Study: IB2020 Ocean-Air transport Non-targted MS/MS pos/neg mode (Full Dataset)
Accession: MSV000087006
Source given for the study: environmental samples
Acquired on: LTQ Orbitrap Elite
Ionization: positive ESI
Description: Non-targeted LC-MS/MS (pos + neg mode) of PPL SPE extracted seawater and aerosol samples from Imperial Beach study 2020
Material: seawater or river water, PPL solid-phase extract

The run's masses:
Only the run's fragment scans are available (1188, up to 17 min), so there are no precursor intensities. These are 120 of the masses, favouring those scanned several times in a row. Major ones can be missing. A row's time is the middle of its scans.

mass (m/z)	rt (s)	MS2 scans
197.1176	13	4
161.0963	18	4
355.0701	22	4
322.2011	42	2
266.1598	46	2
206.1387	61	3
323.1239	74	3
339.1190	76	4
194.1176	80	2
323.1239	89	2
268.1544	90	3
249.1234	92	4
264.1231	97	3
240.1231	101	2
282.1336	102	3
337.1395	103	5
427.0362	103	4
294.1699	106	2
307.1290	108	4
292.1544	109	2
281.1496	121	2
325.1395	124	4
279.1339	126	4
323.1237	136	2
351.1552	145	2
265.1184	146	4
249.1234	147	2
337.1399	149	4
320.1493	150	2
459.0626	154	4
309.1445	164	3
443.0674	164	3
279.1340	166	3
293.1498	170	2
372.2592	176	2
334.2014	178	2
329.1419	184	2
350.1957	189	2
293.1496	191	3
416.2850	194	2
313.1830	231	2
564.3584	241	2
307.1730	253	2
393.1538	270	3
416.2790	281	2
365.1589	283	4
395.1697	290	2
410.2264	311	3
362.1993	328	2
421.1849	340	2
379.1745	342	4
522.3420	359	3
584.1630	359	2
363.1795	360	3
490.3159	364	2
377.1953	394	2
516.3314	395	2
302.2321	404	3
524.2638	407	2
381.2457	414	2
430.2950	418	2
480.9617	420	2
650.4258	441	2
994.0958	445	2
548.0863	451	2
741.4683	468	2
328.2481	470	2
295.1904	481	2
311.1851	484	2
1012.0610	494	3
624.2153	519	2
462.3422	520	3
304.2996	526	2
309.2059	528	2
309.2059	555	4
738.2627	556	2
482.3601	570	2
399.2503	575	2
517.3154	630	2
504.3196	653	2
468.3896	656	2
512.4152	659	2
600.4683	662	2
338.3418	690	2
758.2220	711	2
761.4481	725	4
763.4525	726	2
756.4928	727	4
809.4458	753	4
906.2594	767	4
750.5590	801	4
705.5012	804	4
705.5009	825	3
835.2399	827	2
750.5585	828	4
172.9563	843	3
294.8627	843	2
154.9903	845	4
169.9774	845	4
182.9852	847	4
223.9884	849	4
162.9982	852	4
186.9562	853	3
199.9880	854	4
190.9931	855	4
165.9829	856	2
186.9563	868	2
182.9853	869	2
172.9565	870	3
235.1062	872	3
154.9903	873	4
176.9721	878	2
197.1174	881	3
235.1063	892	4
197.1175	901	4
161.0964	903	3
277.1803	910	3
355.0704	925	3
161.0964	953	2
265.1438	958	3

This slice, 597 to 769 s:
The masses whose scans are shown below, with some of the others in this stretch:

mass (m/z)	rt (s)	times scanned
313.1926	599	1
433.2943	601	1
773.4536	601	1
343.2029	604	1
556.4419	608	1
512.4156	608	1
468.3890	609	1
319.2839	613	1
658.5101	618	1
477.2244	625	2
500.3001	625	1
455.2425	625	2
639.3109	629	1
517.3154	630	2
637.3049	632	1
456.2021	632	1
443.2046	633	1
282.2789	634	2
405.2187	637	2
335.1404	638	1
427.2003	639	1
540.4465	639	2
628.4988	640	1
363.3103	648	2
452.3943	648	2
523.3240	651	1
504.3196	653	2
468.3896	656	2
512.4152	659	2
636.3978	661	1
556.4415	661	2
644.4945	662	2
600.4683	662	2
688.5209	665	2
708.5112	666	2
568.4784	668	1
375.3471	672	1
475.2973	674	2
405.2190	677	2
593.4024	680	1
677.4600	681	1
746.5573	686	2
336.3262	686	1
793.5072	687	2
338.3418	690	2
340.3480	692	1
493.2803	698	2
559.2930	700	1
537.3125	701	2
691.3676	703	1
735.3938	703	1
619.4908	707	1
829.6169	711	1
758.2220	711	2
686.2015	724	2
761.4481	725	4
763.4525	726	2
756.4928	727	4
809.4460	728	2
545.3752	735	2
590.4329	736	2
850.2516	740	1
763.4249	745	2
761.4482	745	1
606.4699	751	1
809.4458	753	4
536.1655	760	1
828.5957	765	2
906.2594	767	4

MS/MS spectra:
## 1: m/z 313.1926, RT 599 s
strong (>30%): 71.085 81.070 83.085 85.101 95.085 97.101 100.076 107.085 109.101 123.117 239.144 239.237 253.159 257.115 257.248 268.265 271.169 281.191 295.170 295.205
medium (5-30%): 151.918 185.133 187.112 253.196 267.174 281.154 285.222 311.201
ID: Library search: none. Formula: undetermined. By mass alone: 109.101 C8H13+, 107.085 C8H11+, 100.076 C5H10NO+, 97.101 C7H13+, 95.085 C7H11+, 85.101 C6H13+, 83.085 C6H11+, 81.070 C6H9+, 71.085 C5H11+.

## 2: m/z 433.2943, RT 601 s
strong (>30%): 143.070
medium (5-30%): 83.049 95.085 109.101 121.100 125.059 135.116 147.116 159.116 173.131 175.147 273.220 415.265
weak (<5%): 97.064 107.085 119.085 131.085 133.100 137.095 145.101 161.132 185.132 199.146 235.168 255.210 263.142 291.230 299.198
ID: Ion formula C26H41O5+; adduct and structure open. (p = 1.00).
Fragment ions:
83.049: C5H7O+
95.085: C7H11+
97.064: C6H9O+
107.085: C8H11+
109.101: C8H13+
119.085: C9H11+
121.100: C9H13+
125.059: C7H9O2+
133.100: C10H13+
135.116: C10H15+
137.095: C9H13O+
143.070: C7H11O3+
147.116: C11H15+
159.116: C12H15+
161.132: C12H17+
173.131: C13H17+
175.147: C13H19+
185.132: C14H17+
199.146: C15H19+
235.168: C15H23O2+
255.210: C19H27+
273.220: C19H29O+

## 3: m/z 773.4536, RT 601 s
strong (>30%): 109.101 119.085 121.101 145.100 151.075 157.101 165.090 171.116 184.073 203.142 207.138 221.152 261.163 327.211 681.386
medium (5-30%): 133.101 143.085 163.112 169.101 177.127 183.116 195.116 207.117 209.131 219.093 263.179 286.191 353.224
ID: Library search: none. Formula: undetermined. By mass alone: 171.116 C13H15+, 169.101 C13H13+, 163.112 C11H15O+, 157.101 C12H13+, 145.100 C11H13+, 143.085 C11H11+, 133.101 C10H13+, 121.101 C9H13+, 119.085 C9H11+, 109.101 C8H13+.

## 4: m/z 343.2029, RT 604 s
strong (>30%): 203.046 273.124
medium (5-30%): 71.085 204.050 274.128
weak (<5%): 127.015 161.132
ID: Likely formula C18H31O4P ([M+H]+, ion C18H32O4P+). (p = 0.89). Class: Organic phosphoric acids and derivatives.
Candidates for C18H31O4P [M+H]+, with the chance of each:
20% CCC(C)(C)c1ccc(OP(=O)(OC)OC)c(C(C)(C)CC)c1 (in silico)
80% other
Fragment ions:
71.085: C5H11+
203.046: C8H12O4P+
273.124: C13H22O4P+ loss of C5H10

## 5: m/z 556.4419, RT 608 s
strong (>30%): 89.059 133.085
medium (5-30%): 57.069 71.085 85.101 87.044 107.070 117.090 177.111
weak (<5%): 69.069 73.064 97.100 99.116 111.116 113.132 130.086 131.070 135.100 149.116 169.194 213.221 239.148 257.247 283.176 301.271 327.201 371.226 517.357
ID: [M+NH4]+ of C28H58O9; a weak lead is Octaethylene glycol monododecyl ether, CCCCCCCCCCCCOCCOCCOCCOCCOCCOCCOCCOCCO or something close to it. (p = 0.57). Class: Organooxygen compounds.
Fragment ions:
57.069: C4H9+
71.085: C5H11+
73.064: C4H9O+
85.101: C6H13+
87.044: C4H7O2+
89.059: C4H9O2+
97.100: C7H13+
99.116: C7H15+
107.070: C4H11O3+
117.090: C6H13O2+
133.085: C6H13O3+
177.111: C8H17O4+

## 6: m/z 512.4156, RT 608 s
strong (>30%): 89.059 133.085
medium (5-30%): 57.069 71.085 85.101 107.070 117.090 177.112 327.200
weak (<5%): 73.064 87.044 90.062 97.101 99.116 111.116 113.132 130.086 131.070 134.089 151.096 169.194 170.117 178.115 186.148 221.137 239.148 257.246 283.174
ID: [M+NH4]+ of C26H54O8; a weak lead is Dodecylheptaglycol, CCCCCCCCCCCCOCCOCCOCCOCCOCCOCCOCCO or something close to it. (p = 0.69). Class: Organooxygen compounds.
Fragment ions:
57.069: C4H9+
71.085: C5H11+
73.064: C4H9O+
85.101: C6H13+
89.059: C4H9O2+
97.101: C7H13+
99.116: C7H15+
107.070: C4H11O3+
117.090: C6H13O2+
133.085: C6H13O3+
177.112: C8H17O4+
257.246: C16H33O2+
327.200: C14H31O8+

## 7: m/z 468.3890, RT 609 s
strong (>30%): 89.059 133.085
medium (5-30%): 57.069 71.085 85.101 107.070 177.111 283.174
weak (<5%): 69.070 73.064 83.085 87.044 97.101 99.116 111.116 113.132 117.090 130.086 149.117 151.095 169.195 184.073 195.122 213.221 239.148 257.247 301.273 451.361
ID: [M+NH4]+ of C24H50O7; a weak lead is Hexaethylene glycol monododecyl ether, CCCCCCCCCCCCOCCOCCOCCOCCOCCOCCO or something close to it. (p = 0.57). Class: Organooxygen compounds.
Fragment ions:
57.069: C4H9+
71.085: C5H11+
73.064: C4H9O+
85.101: C6H13+
97.101: C7H13+
107.070: C4H11O3+
195.122: C8H19O5+
239.148: C10H23O6+
257.247: C16H33O2+
283.174: C12H27O7+

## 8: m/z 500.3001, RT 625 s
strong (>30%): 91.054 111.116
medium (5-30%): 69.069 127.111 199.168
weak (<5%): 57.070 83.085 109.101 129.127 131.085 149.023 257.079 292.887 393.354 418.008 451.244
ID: Ion formula C29H42NO6+; adduct and structure open. (p = 0.98). Class: Benzene and substituted derivatives.
Fragment ions:
69.069: C5H9+
91.054: C7H7+
111.116: C8H15+
127.111: C8H15O+
149.023: C8H5O3+
199.168: C12H23O2+

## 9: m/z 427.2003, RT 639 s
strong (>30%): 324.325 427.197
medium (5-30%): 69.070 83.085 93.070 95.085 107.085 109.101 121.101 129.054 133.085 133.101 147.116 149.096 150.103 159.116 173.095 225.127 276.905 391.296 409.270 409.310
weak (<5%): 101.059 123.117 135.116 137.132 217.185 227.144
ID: Likely formula C23H33O4P ([M+Na]+, ion C23H33NaO4P+). Another ion of the same compound would help confirm this. (p = 0.74).
Fragment ions:
69.070: C5H9+
83.085: C6H11+
93.070: C7H9+
95.085: C7H11+
107.085: C8H11+
109.101: C8H13+
121.101: C9H13+
123.117: C9H15+
133.101: C10H13+
135.116: C10H15+
137.132: C10H17+
147.116: C11H15+
149.096: C10H13O+
150.103: C10H14O+•
159.116: C12H15+
173.095: C12H13O+
225.127: C16H17O+
427.197: precursor

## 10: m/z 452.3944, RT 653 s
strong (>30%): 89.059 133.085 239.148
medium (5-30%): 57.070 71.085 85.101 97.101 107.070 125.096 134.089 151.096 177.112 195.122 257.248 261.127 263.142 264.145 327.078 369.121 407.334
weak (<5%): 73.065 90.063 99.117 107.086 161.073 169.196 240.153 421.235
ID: Likely formula C24H50O6 ([M+NH4]+, ion C24H54NO6+). (p = 0.90). Class: Organooxygen compounds.
Fragment ions:
57.070: C4H9+
71.085: C5H11+
85.101: C6H13+
97.101: C7H13+
107.070: C4H11O3+
107.086: C8H11+
125.096: C8H13O+
151.096: C6H15O4+
195.122: C8H19O5+
239.148: C10H23O6+
407.334: C22H47O6+ loss of C2H7N

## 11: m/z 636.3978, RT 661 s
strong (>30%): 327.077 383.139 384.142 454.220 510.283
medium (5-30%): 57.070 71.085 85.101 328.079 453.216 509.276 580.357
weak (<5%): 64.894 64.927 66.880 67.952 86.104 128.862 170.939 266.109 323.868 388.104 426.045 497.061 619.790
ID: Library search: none. Formula: undetermined. By mass alone: 85.101 C6H13+, 71.085 C5H11+, 57.070 C4H9+.

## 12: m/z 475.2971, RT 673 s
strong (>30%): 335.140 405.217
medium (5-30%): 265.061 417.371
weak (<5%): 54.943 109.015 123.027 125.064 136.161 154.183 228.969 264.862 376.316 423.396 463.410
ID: Ion formula probably C28H44O4P+. (p = 0.85). Class: Organic phosphoric acids and derivatives.
Fragment ions:
265.061: C13H14O4P+
335.140: C18H24O4P+
405.217: C23H34O4P+ loss of C5H10

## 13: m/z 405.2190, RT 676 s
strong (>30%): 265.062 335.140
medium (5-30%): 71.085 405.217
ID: Likely formula C23H33O4P ([M+H]+, ion C23H34O4P+). (p = 0.86). Class: Organic phosphoric acids and derivatives.
Candidates for C23H33O4P [M+H]+, with the chance of each:
17% CCC(C)(C)c1ccc(OP(=O)(OC)Oc2ccc(C(C)(C)CC)cc2)cc1 (in silico)
83% other
Fragment ions:
71.085: C5H11+
265.062: C13H14O4P+
335.140: C18H24O4P+ loss of C5H10
405.217: precursor

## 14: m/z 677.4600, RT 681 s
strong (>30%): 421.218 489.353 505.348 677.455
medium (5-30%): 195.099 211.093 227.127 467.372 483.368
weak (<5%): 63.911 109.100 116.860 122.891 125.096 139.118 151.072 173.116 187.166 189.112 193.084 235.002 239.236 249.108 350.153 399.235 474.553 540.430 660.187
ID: Ion formula probably C37H66NaO9+.
Fragment ions:
109.100: C8H13+
173.116: C9H17O3+
189.112: C9H17O4+
193.084: C9H14NaO3+
195.099: C9H16NaO3+
211.093: C9H16NaO4+
227.127: C12H19O4+
239.236: C16H31O+
399.235: C19H36NaO7+
421.218: C21H34NaO7+
467.372: C28H51O5+
483.368: C28H51O6+
489.353: C28H50NaO5+
505.348: C28H50NaO6+
677.455: precursor

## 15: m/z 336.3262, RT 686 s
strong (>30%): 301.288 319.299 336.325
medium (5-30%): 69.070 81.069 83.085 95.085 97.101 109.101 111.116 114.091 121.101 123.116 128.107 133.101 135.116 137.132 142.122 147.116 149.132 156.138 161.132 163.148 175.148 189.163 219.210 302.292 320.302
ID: Tentatively the lipid FA 22:2 amide (C22H41NO, [M+H]+). (p = 0.62).
Fragment ions:
69.070: C5H9+
81.069: C6H9+
83.085: C6H11+
95.085: C7H11+
97.101: C7H13+
109.101: C8H13+
111.116: C8H15+
114.091: C6H12NO+
121.101: C9H13+
123.116: C9H15+
128.107: C7H14NO+
133.101: C10H13+
135.116: C10H15+
137.132: C10H17+
142.122: C8H16NO+
147.116: C11H15+
149.132: C11H17+
156.138: C9H18NO+
161.132: C12H17+
163.148: C12H19+
175.148: C13H19+
219.210: C16H27+
301.288: C22H37+ loss of H2O + NH3
319.299: C22H39O+ loss of NH3
336.325: precursor

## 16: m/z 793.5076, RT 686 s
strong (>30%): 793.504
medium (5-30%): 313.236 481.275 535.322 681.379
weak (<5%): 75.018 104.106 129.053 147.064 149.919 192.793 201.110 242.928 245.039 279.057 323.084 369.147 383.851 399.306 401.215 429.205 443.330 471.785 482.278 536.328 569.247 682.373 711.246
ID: Ion formula probably C42H74NaO12+. (p = 0.58).
Candidates for C42H74O12 [M+Na]+, with the chance of each:
11% CCCCC(CC)COC(=O)CCCCC(=O)OCC(C)COC(=O)CCCCC(=O)OCC(C)COC(=O)CCCCC(=O)OCC(CC)CCCC (in silico)
89% other
Fragment ions:
147.064: C6H11O4+
313.236: C18H33O4+
401.215: C20H33O8+
429.205: C28H29O4+
481.275: C24H42NaO8+
535.322: C28H48NaO8+
536.328: C28H49NaO8+•
681.379: C34H58NaO12+
793.504: precursor

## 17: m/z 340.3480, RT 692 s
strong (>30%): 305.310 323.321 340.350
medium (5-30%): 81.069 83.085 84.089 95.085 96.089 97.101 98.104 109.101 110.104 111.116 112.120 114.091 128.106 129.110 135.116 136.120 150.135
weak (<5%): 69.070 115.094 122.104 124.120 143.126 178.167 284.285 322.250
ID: Ion formula probably C22H44NO+. What was isolated is the M+2 isotope of that ion.

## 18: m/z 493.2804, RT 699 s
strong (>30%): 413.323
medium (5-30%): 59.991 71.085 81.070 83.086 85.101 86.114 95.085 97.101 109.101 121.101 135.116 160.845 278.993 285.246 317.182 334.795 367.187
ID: Ion formula probably C22H46NaO8S+. (p = 0.68).
Candidates for C22H46O8S [M+Na]+, with the chance of each:
17% CCCCCCCCCCCCCCOCCOCCOCCOCCOS(=O)(=O)O
3% CCCCCCCCCCCCCCCCOCC(O)COCC(O)COS(=O)(=O)O (in silico)
80% other
Fragment ions:
71.085: C5H11+
81.070: C6H9+
83.086: C6H11+
85.101: C6H13+
95.085: C7H11+
97.101: C7H13+
109.101: C8H13+
121.101: C9H13+
135.116: C10H15+
413.323: C22H46NaO5+ loss of SO3

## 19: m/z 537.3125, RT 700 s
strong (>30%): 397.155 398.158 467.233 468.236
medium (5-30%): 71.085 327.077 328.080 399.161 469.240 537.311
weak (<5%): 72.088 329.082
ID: Ion formula probably C33H46O4P+. Some main peaks are unassigned, so the spectrum may be mixed.

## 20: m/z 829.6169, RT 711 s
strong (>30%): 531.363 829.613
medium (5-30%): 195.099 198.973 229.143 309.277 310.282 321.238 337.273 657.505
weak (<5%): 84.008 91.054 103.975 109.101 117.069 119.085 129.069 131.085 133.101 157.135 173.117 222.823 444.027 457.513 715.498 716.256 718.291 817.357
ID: Ion formula probably C48H86NaO9+.
Fragment ions:
109.101: C8H13+
195.099: C9H16NaO3+
229.143: C12H21O4+
309.277: C20H37O2+
321.238: C18H34NaO3+
337.273: C21H37O3+
531.363: C30H52NaO6+
829.613: precursor

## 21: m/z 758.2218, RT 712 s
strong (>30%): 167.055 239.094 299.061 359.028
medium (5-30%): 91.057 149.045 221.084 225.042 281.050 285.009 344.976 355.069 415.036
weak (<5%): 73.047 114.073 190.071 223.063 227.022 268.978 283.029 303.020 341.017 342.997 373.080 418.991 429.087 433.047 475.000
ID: Reads as siloxane background ion. (p = 0.95)

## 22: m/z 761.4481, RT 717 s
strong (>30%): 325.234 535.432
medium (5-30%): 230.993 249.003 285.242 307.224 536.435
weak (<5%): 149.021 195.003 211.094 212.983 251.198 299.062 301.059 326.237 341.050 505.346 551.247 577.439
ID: Tentatively the lipid SQDG 28:0 (C37H70O12S, [M+Na]+). (p = 0.69).
Fragment ions:
230.993: C6H8NaO6S+
249.003: C6H10NaO7S+
285.242: C17H33O3+
307.224: C17H32NaO3+
325.234: C17H34NaO4+
535.432: C31H60NaO5+

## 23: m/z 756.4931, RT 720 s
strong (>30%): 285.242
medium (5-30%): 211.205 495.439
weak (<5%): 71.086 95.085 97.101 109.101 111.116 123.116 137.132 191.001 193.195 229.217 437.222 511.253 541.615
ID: Elutes with scan 22, and together they fit one molecule, C37H70O12S, as [M+Na]+ there and [M+NH4]+ here. The fragments point to sulfoquinovosyldiacylglycerol: SQDG 14:0_14:0, C37H70O12S, [M+NH4]+. Branching and the place of the chain on the backbone are not determined.
Fragment ions:
211.205: C14H27O+
285.242: C17H33O3+
495.439: C31H59O4+

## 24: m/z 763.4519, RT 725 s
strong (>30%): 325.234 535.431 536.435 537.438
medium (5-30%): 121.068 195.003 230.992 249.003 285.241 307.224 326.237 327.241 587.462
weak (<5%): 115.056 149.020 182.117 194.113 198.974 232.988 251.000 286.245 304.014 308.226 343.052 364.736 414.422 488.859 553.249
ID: Ion formula probably C37H70NaO12S+. What was isolated is the M+2 isotope of that ion.

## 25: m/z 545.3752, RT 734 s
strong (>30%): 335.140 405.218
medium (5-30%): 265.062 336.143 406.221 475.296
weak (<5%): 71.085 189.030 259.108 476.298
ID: Likely formula C33H53O4P ([M+H]+, ion C33H54O4P+). (p = 0.85).
Candidates for C33H53O4P [M+H]+, with the chance of each:
17% CCC(C)(C)c1ccc(OP(=O)(OC)Oc2ccc(C(C)(C)CC)cc2C(C)(C)CC)c(C(C)(C)CC)c1 (in silico)
83% other
Fragment ions:
265.062: C13H14O4P+
335.140: C18H24O4P+
405.218: C23H34O4P+
475.296: C28H44O4P+ loss of C5H10

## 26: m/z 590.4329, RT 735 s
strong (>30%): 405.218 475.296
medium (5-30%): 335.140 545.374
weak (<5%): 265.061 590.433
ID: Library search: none. Ranked ion formulas (unconfirmed): C35H61NO4P+, score 0.38.

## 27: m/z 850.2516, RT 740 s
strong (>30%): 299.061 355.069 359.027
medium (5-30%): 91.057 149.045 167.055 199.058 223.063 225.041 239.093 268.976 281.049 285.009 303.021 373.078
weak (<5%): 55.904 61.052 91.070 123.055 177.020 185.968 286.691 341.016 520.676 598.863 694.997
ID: Reads as siloxane background ion. (p = 0.95)

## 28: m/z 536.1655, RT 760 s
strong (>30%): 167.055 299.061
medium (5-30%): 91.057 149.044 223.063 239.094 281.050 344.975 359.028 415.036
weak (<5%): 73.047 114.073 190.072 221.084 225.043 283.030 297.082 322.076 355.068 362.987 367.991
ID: Reads as siloxane background ion. (p = 0.95)

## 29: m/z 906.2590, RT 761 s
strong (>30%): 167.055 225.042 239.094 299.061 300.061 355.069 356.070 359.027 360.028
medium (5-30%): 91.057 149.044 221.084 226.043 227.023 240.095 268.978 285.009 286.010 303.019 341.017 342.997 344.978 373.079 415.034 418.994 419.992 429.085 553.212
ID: Reads as siloxane background ion. (p = 0.95)

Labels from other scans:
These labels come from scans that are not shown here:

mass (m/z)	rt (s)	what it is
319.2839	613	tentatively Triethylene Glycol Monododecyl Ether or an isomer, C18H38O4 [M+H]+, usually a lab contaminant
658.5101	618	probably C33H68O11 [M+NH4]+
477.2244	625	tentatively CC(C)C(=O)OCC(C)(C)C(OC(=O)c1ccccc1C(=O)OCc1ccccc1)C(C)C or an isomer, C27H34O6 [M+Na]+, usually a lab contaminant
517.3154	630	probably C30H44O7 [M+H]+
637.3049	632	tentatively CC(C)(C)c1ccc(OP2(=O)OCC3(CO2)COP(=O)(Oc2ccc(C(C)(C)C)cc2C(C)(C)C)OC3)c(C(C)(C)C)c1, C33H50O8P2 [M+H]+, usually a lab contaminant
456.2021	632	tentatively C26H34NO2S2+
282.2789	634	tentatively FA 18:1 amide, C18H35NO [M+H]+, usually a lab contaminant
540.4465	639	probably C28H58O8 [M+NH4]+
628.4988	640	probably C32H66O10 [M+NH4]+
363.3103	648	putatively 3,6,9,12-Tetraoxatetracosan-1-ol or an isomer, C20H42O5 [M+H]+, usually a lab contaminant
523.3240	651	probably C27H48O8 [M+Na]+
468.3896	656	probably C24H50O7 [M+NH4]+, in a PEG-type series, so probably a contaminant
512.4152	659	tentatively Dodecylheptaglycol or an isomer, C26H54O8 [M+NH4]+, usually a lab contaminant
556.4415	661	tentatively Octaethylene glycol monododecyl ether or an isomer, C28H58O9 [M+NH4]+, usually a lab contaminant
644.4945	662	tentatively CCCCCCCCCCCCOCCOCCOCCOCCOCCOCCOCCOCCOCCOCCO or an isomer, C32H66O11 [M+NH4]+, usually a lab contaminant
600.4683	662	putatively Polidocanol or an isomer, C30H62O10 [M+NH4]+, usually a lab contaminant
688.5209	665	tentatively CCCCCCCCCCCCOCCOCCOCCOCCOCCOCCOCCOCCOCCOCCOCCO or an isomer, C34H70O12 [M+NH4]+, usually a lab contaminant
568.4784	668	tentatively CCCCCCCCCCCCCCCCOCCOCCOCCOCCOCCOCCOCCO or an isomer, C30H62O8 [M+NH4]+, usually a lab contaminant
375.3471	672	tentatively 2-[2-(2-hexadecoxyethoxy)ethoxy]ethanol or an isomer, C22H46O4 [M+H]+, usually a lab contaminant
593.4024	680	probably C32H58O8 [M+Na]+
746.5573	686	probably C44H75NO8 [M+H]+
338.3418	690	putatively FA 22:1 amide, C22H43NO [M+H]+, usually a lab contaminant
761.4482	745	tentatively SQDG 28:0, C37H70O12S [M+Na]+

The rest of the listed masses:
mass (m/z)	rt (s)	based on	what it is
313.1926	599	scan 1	unknown
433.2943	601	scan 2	C26H41O5+
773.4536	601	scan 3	unknown
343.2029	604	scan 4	probably C18H31O4P [M+H]+
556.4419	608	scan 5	tentatively Octaethylene glycol monododecyl ether or an isomer, C28H58O9 [M+NH4]+, usually a lab contaminant
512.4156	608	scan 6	tentatively Dodecylheptaglycol or an isomer, C26H54O8 [M+NH4]+, usually a lab contaminant
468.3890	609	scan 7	tentatively Hexaethylene glycol monododecyl ether or an isomer, C24H50O7 [M+NH4]+, usually a lab contaminant
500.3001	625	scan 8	C29H42NO6+
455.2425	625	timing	probably [M+H]+ of the molecule that gives 477.2244 (C27H34O6), usually a lab contaminant
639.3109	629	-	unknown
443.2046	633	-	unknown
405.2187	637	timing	probably [M+H]+ of the molecule that gives 427.2003 (C23H33O4P)
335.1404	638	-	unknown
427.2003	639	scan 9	probably C23H33O4P [M+Na]+
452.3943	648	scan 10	probably C24H50O6 [M+NH4]+
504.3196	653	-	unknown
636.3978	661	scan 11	unknown
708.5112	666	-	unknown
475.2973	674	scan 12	tentatively C28H44O4P+
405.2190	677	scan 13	probably C23H33O4P [M+H]+
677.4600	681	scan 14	tentatively C37H66NaO9+
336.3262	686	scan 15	tentatively FA 22:2 amide, C22H41NO [M+H]+, usually a lab contaminant
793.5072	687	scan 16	tentatively C42H74NaO12+
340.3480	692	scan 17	perhaps an isotope peak of C22H44NO+
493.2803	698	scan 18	tentatively C22H46NaO8S+
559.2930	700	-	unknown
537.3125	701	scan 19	tentatively C33H46O4P+ (the spectrum may be mixed)
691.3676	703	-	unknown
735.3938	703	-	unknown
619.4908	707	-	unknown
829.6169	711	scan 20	tentatively C48H86NaO9+
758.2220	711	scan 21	probably a siloxane background ion
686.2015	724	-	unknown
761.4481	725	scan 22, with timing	probably [M+Na]+ of the molecule that gives 756.4928 (SQDG 14:0_14:0)
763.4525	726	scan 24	perhaps an isotope peak of C37H70NaO12S+
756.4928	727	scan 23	SQDG 14:0_14:0, C37H70O12S [M+NH4]+
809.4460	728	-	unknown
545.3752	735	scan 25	probably C33H53O4P [M+H]+
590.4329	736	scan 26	unknown
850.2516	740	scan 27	probably a siloxane background ion
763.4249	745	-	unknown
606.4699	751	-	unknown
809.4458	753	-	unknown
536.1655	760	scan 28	probably a siloxane background ion
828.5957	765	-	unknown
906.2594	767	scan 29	probably a siloxane background ion

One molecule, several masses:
- At 625 s, 2 masses probably come from one molecule, tentatively CC(C)C(=O)OCC(C)(C)C(OC(=O)c1ccccc1C(=O)OCc1ccccc1)C(C)C or an isomer (C27H34O6), usually a lab contaminant: 477.2244 [M+Na]+ and 455.2425 [M+H]+.
- At 639 s, 2 masses probably come from one molecule, C23H33O4P: 427.2003 [M+Na]+ and 405.2187 [M+H]+.
- At 727 s, 2 masses probably come from one molecule, SQDG 14:0_14:0 (C37H70O12S): 756.4928 [M+NH4]+ and 761.4481 [M+Na]+.